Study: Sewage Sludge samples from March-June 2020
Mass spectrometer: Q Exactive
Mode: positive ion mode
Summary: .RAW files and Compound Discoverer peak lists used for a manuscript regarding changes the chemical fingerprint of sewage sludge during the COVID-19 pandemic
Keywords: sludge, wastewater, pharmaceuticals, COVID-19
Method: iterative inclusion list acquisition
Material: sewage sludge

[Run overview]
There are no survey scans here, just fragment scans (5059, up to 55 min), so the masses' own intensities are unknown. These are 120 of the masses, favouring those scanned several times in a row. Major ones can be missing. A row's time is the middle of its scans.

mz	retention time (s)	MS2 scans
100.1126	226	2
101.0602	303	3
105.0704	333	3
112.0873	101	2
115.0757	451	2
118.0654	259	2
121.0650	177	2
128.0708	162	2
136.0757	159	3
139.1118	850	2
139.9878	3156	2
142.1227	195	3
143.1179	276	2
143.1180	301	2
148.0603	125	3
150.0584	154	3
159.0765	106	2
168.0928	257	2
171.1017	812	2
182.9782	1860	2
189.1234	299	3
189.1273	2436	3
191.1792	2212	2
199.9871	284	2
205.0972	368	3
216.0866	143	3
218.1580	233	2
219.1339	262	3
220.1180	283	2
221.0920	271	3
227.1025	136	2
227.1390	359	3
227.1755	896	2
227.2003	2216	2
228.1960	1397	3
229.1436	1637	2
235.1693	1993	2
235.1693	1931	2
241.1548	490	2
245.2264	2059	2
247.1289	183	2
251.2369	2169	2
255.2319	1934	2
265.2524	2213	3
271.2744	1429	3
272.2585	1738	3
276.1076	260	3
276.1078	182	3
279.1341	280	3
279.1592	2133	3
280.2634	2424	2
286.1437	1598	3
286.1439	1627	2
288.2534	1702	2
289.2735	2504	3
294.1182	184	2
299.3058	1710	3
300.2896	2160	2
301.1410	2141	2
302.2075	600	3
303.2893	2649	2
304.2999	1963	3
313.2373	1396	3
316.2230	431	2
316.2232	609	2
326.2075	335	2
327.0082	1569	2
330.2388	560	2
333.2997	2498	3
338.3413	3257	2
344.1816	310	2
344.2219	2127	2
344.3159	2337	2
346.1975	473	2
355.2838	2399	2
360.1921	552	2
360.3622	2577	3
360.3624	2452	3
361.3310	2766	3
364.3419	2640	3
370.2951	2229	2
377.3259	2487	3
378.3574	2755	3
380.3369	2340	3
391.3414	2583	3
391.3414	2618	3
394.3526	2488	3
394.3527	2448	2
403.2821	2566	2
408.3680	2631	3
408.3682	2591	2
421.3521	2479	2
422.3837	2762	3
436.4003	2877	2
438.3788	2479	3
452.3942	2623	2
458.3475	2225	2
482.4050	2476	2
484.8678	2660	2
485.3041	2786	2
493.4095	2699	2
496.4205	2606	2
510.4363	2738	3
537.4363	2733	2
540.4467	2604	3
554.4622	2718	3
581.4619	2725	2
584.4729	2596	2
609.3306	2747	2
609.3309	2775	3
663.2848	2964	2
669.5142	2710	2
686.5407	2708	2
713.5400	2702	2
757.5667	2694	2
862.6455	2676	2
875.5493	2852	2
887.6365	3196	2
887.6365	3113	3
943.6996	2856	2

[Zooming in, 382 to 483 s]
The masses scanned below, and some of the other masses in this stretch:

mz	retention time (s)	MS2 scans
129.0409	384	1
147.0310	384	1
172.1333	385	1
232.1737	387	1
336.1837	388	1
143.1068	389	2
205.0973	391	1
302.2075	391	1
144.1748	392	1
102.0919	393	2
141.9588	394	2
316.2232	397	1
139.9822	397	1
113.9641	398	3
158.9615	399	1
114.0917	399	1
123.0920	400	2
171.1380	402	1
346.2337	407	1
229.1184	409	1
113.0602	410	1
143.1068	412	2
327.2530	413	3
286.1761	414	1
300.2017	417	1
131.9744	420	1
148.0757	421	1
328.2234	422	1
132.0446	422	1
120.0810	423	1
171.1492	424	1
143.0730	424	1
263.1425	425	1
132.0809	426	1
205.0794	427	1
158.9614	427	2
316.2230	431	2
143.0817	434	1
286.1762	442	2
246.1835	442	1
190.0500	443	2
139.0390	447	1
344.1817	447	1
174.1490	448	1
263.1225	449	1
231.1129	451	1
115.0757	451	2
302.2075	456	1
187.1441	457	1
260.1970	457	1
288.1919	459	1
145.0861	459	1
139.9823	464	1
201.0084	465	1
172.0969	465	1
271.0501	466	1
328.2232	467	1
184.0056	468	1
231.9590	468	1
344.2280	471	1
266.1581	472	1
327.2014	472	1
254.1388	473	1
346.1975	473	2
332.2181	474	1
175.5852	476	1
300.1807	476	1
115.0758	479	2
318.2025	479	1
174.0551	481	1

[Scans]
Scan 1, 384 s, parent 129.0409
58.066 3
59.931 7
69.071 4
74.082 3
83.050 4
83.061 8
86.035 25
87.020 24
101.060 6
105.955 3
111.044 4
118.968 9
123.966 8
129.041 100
[M+H]+ of C3H4N4O2; a weak lead is Terbuthylazine-TP MT24 (LM1), Nc1nc(O)nc(O)n1 or something close to it.

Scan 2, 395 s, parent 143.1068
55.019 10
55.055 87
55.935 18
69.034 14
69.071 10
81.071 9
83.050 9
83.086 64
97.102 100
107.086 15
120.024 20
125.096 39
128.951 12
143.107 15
Tentatively gamma-Octanolactone, CCCCC1CCC(=O)O1 (C8H14O2, [M+H]+). (p = 0.50). Likely class: Lactones.
Possible structures for C8H14O2 [M+H]+ (probability):
- 0.50 gamma-Octanolactone, CCCCC1CCC(=O)O1
- 0.17 CCCC1CCCC(=O)O1
- 0.33 something else
Assigned peaks:
- 143.107 = precursor
- 125.096 = C8H13O+ loss of H2O
- 107.086 = C8H11+ loss of 2 H2O
- 97.102 = C7H13+ loss of CH2O2
- 83.086 = C6H11+ loss of C2H4O2
- 83.050 = C5H7O+ loss of C3H8O
- 81.071 = C6H9+ loss of C2H6O2
- 69.071 = C5H9+ loss of C3H6O2
- 69.034 = C4H5O+ loss of C4H10O
- 55.055 = C4H7+ loss of C4H8O2
- 55.019 = C3H3O+ loss of C5H12O

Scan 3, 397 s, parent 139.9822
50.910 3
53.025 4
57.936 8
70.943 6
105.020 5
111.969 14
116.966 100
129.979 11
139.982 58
Reads as inorganic or metal-containing ion. (p = 0.65)

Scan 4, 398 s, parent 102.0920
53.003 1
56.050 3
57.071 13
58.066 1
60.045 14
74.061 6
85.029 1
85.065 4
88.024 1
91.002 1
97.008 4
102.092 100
Neutral losses: NH3 to 85.065, C2H4 to 74.061, C3H6 to 60.045, CH3NO to 57.071. Low-mass fragments fit 85.065 C5H9O+. No confident formula. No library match.

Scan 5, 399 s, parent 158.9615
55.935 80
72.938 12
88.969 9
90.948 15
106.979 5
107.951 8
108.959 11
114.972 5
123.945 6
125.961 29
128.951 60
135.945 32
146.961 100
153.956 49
Reads as salt cluster ion. (p = 0.80)

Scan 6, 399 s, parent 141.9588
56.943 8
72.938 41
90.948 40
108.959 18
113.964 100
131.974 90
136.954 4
Reads as inorganic or metal-containing ion. (p = 0.80)

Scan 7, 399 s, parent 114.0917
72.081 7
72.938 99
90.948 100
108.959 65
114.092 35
Ion formula probably C6H12NO+. Some main peaks are unassigned, so the spectrum may be mixed.

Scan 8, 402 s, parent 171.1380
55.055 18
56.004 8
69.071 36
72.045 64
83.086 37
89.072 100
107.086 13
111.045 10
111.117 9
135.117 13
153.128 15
C10H19O2+; most likely C10H18O2 as [M+H]+. No structure assigned.

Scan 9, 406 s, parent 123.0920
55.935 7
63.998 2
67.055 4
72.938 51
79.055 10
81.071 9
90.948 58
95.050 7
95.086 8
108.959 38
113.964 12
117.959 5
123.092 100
Ion formula probably C7H11N2+. This spectrum alone may not be enough to confirm it. Some main peaks are unassigned, so the spectrum may be mixed.

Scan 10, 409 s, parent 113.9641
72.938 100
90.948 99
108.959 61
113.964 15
Probably not a sample metabolite as such: iron adduct ion, FeC2H4NO+. (p = 0.97)

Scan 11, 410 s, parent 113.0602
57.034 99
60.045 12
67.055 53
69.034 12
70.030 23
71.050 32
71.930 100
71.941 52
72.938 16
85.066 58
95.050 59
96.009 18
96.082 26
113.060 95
Ion formula probably C6H9O2+. This scan alone may not settle the call. (p = 0.90).
Assigned peaks:
- 113.060 = precursor
- 95.050 = C6H7O+ loss of H2O
- 85.066 = C5H9O+ loss of CO
- 71.050 = C4H7O+ loss of C2H2O
- 69.034 = C4H5O+ loss of C2H4O
- 67.055 = C5H7+ loss of CH2O2
- 57.034 = C3H5O+ loss of C3H4O

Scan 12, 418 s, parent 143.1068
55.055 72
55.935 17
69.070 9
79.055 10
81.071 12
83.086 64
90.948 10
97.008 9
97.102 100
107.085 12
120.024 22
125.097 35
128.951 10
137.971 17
Tentatively gamma-Octanolactone, CCCCC1CCC(=O)O1 (C8H14O2, [M+H]+). (p = 0.50). Likely class: Lactones.
Possible structures for C8H14O2 [M+H]+ (probability):
- 0.50 gamma-Octanolactone, CCCCC1CCC(=O)O1
- 0.17 CCCC1CCCC(=O)O1
- 0.33 something else
Assigned peaks:
- 125.097 = C8H13O+ loss of H2O
- 107.085 = C8H11+ loss of 2 H2O
- 97.102 = C7H13+ loss of CH2O2
- 83.086 = C6H11+ loss of C2H4O2
- 81.071 = C6H9+ loss of C2H6O2
- 79.055 = C6H7+
- 69.070 = C5H9+ loss of C3H6O2
- 55.055 = C4H7+ loss of C4H8O2

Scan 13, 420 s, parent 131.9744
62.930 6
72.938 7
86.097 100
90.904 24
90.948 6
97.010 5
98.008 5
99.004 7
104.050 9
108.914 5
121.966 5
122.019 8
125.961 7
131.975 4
No confident formula. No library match.

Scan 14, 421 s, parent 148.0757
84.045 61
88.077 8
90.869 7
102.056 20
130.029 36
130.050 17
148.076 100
Ion formula C9H10NO+; adduct and structure open.

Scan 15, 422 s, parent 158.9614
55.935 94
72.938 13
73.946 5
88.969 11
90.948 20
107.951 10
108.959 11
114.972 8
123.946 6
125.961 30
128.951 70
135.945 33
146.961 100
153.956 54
Reads as salt cluster ion. (p = 0.80)

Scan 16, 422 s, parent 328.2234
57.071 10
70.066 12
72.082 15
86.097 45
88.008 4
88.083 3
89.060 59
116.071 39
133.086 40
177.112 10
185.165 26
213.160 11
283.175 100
Ion formula probably C16H30N3O4+. (p = 0.70).
Possible structures for C16H29N3O4 [M+H]+ (probability):
- 0.06 Leu-Val-Pro, CC(C)CC(N)C(=O)NC(C(=O)N1CCCC1C(=O)O)C(C)C
- 0.05 Ile-Val-Pro, CCC(C)C(N)C(=O)NC(C(=O)N1CCCC1C(=O)O)C(C)C
- 0.89 something else
Assigned peaks:
- 185.165 = C10H21N2O+
- 116.071 = C5H10NO2+
- 86.097 = C5H12N+
- 72.082 = C4H10N+
- 70.066 = C4H8N+
- 57.071 = C4H9+

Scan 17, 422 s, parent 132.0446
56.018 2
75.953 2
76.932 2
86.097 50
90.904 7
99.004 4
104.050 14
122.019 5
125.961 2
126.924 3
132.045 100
Neutral losses: CO to 104.050. Low-mass fragments fit 104.050 C7H6N+. No confident formula. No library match.

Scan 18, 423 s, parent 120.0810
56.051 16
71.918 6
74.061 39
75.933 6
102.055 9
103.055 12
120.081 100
Ion formula C8H10N+; adduct and structure open. This scan alone may not settle the call.

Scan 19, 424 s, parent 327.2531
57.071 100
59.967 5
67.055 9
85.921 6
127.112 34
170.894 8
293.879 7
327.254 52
Ion formula probably C19H35O4+.
Assigned peaks:
- 327.254 = precursor
- 127.112 = C8H15O+
- 67.055 = C5H7+
- 57.071 = C4H9+

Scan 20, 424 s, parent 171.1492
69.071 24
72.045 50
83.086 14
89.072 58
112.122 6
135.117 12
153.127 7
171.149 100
Tentatively 3-Cyclohexyl-1,1-dimethylurea, CN(C)C(=O)NC1CCCCC1 (C9H18N2O, [M+H]+). (p = 0.60).
Possible structures for C9H18N2O [M+H]+ (probability):
- 0.60 3-Cyclohexyl-1,1-dimethylurea, CN(C)C(=O)NC1CCCCC1
- 0.40 something else
Assigned peaks:
- 171.149 = precursor
- 89.072 = C3H9N2O+ loss of C6H10
- 83.086 = C6H11+ loss of C3H8N2O
- 72.045 = C3H6NO+ loss of C6H13N
- 69.071 = C5H9+

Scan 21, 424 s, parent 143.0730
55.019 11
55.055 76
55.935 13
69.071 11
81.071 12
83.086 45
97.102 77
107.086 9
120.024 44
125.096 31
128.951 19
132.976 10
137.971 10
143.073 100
Low-mass fragments fit 69.071 C5H9+. No confident formula. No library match.

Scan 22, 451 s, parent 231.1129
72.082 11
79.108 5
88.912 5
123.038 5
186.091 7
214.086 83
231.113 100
Ion formula C13H15N2O2+; adduct and structure open.

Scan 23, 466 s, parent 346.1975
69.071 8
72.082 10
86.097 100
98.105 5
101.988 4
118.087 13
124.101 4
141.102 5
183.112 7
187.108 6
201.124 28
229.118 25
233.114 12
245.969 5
C15H28N3O6+; most likely C15H27N3O6 as [M+H]+. No structure assigned. (p = 0.98). Likely class: Polypeptides.
Possible structures for C15H27N3O6 [M+H]+ (probability):
- 0.48 Ile-Asp-Val, CCC(C)C(N)C(=O)NC(CC(=O)O)C(=O)NC(C(=O)O)C(C)C
- 0.17 Leu-Asp-Val, CC(C)CC(N)C(=O)NC(CC(=O)O)C(=O)NC(C(=O)O)C(C)C
- 0.35 something else
Assigned peaks:
- 233.114 = C9H17N2O5+
- 229.118 = C10H17N2O4+
- 201.124 = C9H17N2O3+
- 187.108 = C8H15N2O3+
- 141.102 = C7H13N2O+
- 118.087 = C5H12NO2+
- 86.097 = C5H12N+
- 72.082 = C4H10N+
- 69.071 = C5H9+

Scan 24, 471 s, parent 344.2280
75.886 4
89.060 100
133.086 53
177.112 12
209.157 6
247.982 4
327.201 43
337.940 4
Best structure, with high confidence: heptaethylene glycol, OCCOCCOCCOCCOCCOCCOCCO (C14H30O8, [M+NH4]+). (p = 0.95). Likely class: Organooxygen compounds.
Possible structures for C14H30O8 [M+NH4]+ (probability):
- 0.95 heptaethylene glycol, OCCOCCOCCOCCOCCOCCOCCO
- 0.05 something else
Assigned peaks:
- 177.112 = C8H17O4+ (*CCOCCOCCOCCO)
- 133.086 = C6H13O3+ (*CCOCCOCCO)
- 89.060 = C4H9O2+ (*CCOCCO)

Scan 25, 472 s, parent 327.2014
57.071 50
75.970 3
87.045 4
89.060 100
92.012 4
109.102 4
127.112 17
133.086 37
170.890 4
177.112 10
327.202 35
Comes out with scan 24, and the two masses fit one molecule, C14H30O8, as [M+NH4]+ there and [M+H]+ here. Best structure, with high confidence: heptaethylene glycol, OCCOCCOCCOCCOCCOCCOCCO (C14H30O8, [M+H]+). (p = 0.94). Likely class: Organooxygen compounds.
Possible structures for C14H30O8 [M+H]+ (probability):
- 0.94 heptaethylene glycol, OCCOCCOCCOCCOCCOCCOCCO
- 0.06 something else
Assigned peaks:
- 327.202 = precursor
- 177.112 = C8H17O4+ (*CCOCCOCCOCCO)
- 133.086 = C6H13O3+ (*CCOCCOCCO)
- 127.112 = C8H15O+
- 109.102 = C8H13+
- 89.060 = C4H9O2+ (*CCOCCO)
- 57.071 = C4H9+

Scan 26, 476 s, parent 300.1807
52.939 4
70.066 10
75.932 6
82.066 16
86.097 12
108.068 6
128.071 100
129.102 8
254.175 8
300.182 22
Ion formula C15H26NO5+; adduct and structure open. (p = 0.99).
Assigned peaks:
- 300.182 = precursor
- 128.071 = C6H10NO2+
- 86.097 = C5H12N+
- 82.066 = C5H8N+
- 70.066 = C4H8N+

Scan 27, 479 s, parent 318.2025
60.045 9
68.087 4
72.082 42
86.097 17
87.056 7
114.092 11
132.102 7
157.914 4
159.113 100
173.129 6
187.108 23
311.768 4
C14H28N3O5+; most likely C14H27N3O5 as [M+H]+. No structure assigned. (p = 1.00). Likely class: Carboxylic acids and derivatives.
Possible structures for C14H27N3O5 [M+H]+ (probability):
- 0.15 Ser-Val-Leu, CC(C)CC(NC(=O)C(NC(=O)C(N)CO)C(C)C)C(=O)O
- 0.12 Ser-Val-Ile, CCC(C)C(NC(=O)C(NC(=O)C(N)CO)C(C)C)C(=O)O
- 0.73 something else
Assigned peaks:
- 187.108 = C8H15N2O3+
- 173.129 = C8H17N2O2+
- 159.113 = C7H15N2O2+
- 132.102 = C6H14NO2+
- 114.092 = C6H12NO+
- 87.056 = C3H7N2O+
- 86.097 = C5H12N+
- 72.082 = C4H10N+
- 60.045 = C2H6NO+

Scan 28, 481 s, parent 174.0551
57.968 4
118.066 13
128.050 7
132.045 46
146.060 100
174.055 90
Ion formula C10H8NO2+; adduct and structure open. (p = 1.00). Likely class: Indoles and derivatives.
Possible structures (probability):
- 0.50 (2-oxo-2,3-dihydro-1H-indol-3-yl)acetic acid, O=C(O)CC1C(O)=Nc2ccccc21 as [M+H-H2O]+
- 0.04 1,8b-dihydrofuro[2,3-b]indol-2-one, O=C1CC2C(=Nc3ccccc32)O1 as [M+H]+
- 0.46 something else
Assigned peaks:
- 174.055 = precursor
- 146.060 = C9H8NO+ loss of CO
- 132.045 = C8H6NO+ loss of C2H2O
- 128.050 = C9H6N+ loss of CH2O2
- 118.066 = C8H8N+ loss of C2O2

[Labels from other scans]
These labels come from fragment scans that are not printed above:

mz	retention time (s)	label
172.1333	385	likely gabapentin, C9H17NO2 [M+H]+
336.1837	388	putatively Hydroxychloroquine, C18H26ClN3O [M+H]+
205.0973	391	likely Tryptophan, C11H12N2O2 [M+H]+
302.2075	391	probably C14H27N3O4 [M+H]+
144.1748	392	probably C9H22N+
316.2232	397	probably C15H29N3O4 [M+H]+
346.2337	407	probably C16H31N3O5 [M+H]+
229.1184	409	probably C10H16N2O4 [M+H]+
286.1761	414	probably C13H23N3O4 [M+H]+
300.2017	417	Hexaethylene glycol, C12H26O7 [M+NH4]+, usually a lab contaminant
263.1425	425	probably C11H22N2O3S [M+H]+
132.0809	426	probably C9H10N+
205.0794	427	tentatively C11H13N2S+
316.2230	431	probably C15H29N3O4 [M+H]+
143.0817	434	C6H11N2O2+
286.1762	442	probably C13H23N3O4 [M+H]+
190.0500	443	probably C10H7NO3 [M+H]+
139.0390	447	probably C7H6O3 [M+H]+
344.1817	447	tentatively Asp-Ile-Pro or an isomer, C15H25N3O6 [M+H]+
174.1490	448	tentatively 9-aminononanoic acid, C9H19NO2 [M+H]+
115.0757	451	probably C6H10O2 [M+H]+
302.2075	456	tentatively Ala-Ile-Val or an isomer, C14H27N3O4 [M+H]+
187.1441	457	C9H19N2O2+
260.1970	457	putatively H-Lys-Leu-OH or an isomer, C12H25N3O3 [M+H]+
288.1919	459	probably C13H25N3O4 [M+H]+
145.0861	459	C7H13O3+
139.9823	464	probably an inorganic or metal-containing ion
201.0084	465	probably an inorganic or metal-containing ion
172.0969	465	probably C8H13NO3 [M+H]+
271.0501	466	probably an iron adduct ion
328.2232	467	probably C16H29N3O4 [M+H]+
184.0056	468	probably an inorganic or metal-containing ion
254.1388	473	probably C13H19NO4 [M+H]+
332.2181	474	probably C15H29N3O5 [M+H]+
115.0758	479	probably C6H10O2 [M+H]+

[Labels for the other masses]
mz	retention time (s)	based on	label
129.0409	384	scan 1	tentatively Terbuthylazine-TP MT24 (LM1) or an isomer, C3H4N4O2 [M+H]+
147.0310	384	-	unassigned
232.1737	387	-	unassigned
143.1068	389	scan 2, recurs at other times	tentatively gamma-Octanolactone, C8H14O2 [M+H]+ (perhaps background, or a peak's tail)
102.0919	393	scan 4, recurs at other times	unassigned (perhaps background, or a peak's tail)
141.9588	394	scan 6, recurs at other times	probably an inorganic or metal-containing ion (perhaps background, or a peak's tail)
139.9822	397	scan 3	probably an inorganic or metal-containing ion
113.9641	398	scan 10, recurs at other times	probably an iron adduct ion (perhaps background, or a peak's tail)
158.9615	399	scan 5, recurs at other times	probably a salt cluster ion (perhaps background, or a peak's tail)
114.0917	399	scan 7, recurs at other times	tentatively C6H12NO+ (the spectrum may be mixed) (perhaps background, or a peak's tail)
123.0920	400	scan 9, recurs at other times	tentatively C7H11N2+ (the spectrum may be mixed) (perhaps background, or a peak's tail)
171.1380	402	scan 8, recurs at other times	probably C10H18O2 [M+H]+ (perhaps background, or a peak's tail)
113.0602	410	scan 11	tentatively C6H9O2+
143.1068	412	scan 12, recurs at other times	tentatively gamma-Octanolactone, C8H14O2 [M+H]+ (perhaps background, or a peak's tail)
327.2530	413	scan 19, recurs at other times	tentatively C19H35O4+ (perhaps background, or a peak's tail)
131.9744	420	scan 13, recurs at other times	unassigned (perhaps background, or a peak's tail)
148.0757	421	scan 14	probably C9H10NO+
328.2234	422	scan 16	tentatively C16H30N3O4+
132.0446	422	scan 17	unassigned
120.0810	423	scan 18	probably C8H10N+
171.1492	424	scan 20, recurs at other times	tentatively 3-Cyclohexyl-1,1-dimethylurea, C9H18N2O [M+H]+ (perhaps background, or a peak's tail)
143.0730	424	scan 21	unassigned
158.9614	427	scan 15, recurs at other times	probably a salt cluster ion (perhaps background, or a peak's tail)
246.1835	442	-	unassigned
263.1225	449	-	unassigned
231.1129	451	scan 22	probably C13H15N2O2+
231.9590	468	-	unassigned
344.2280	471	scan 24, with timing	probably [M+NH4]+ of the molecule that gives 327.2014 (heptaethylene glycol), usually a lab contaminant
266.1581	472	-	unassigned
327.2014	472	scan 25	heptaethylene glycol, C14H30O8 [M+H]+, usually a lab contaminant
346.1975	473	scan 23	probably C15H27N3O6 [M+H]+
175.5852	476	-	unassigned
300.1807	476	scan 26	C15H26NO5+
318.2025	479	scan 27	probably C14H27N3O5 [M+H]+
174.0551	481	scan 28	C10H8NO2+

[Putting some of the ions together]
- At 472 s, 2 masses probably come from one molecule, heptaethylene glycol (C14H30O8), usually a lab contaminant: 327.2014 [M+H]+ and 344.2280 [M+NH4]+.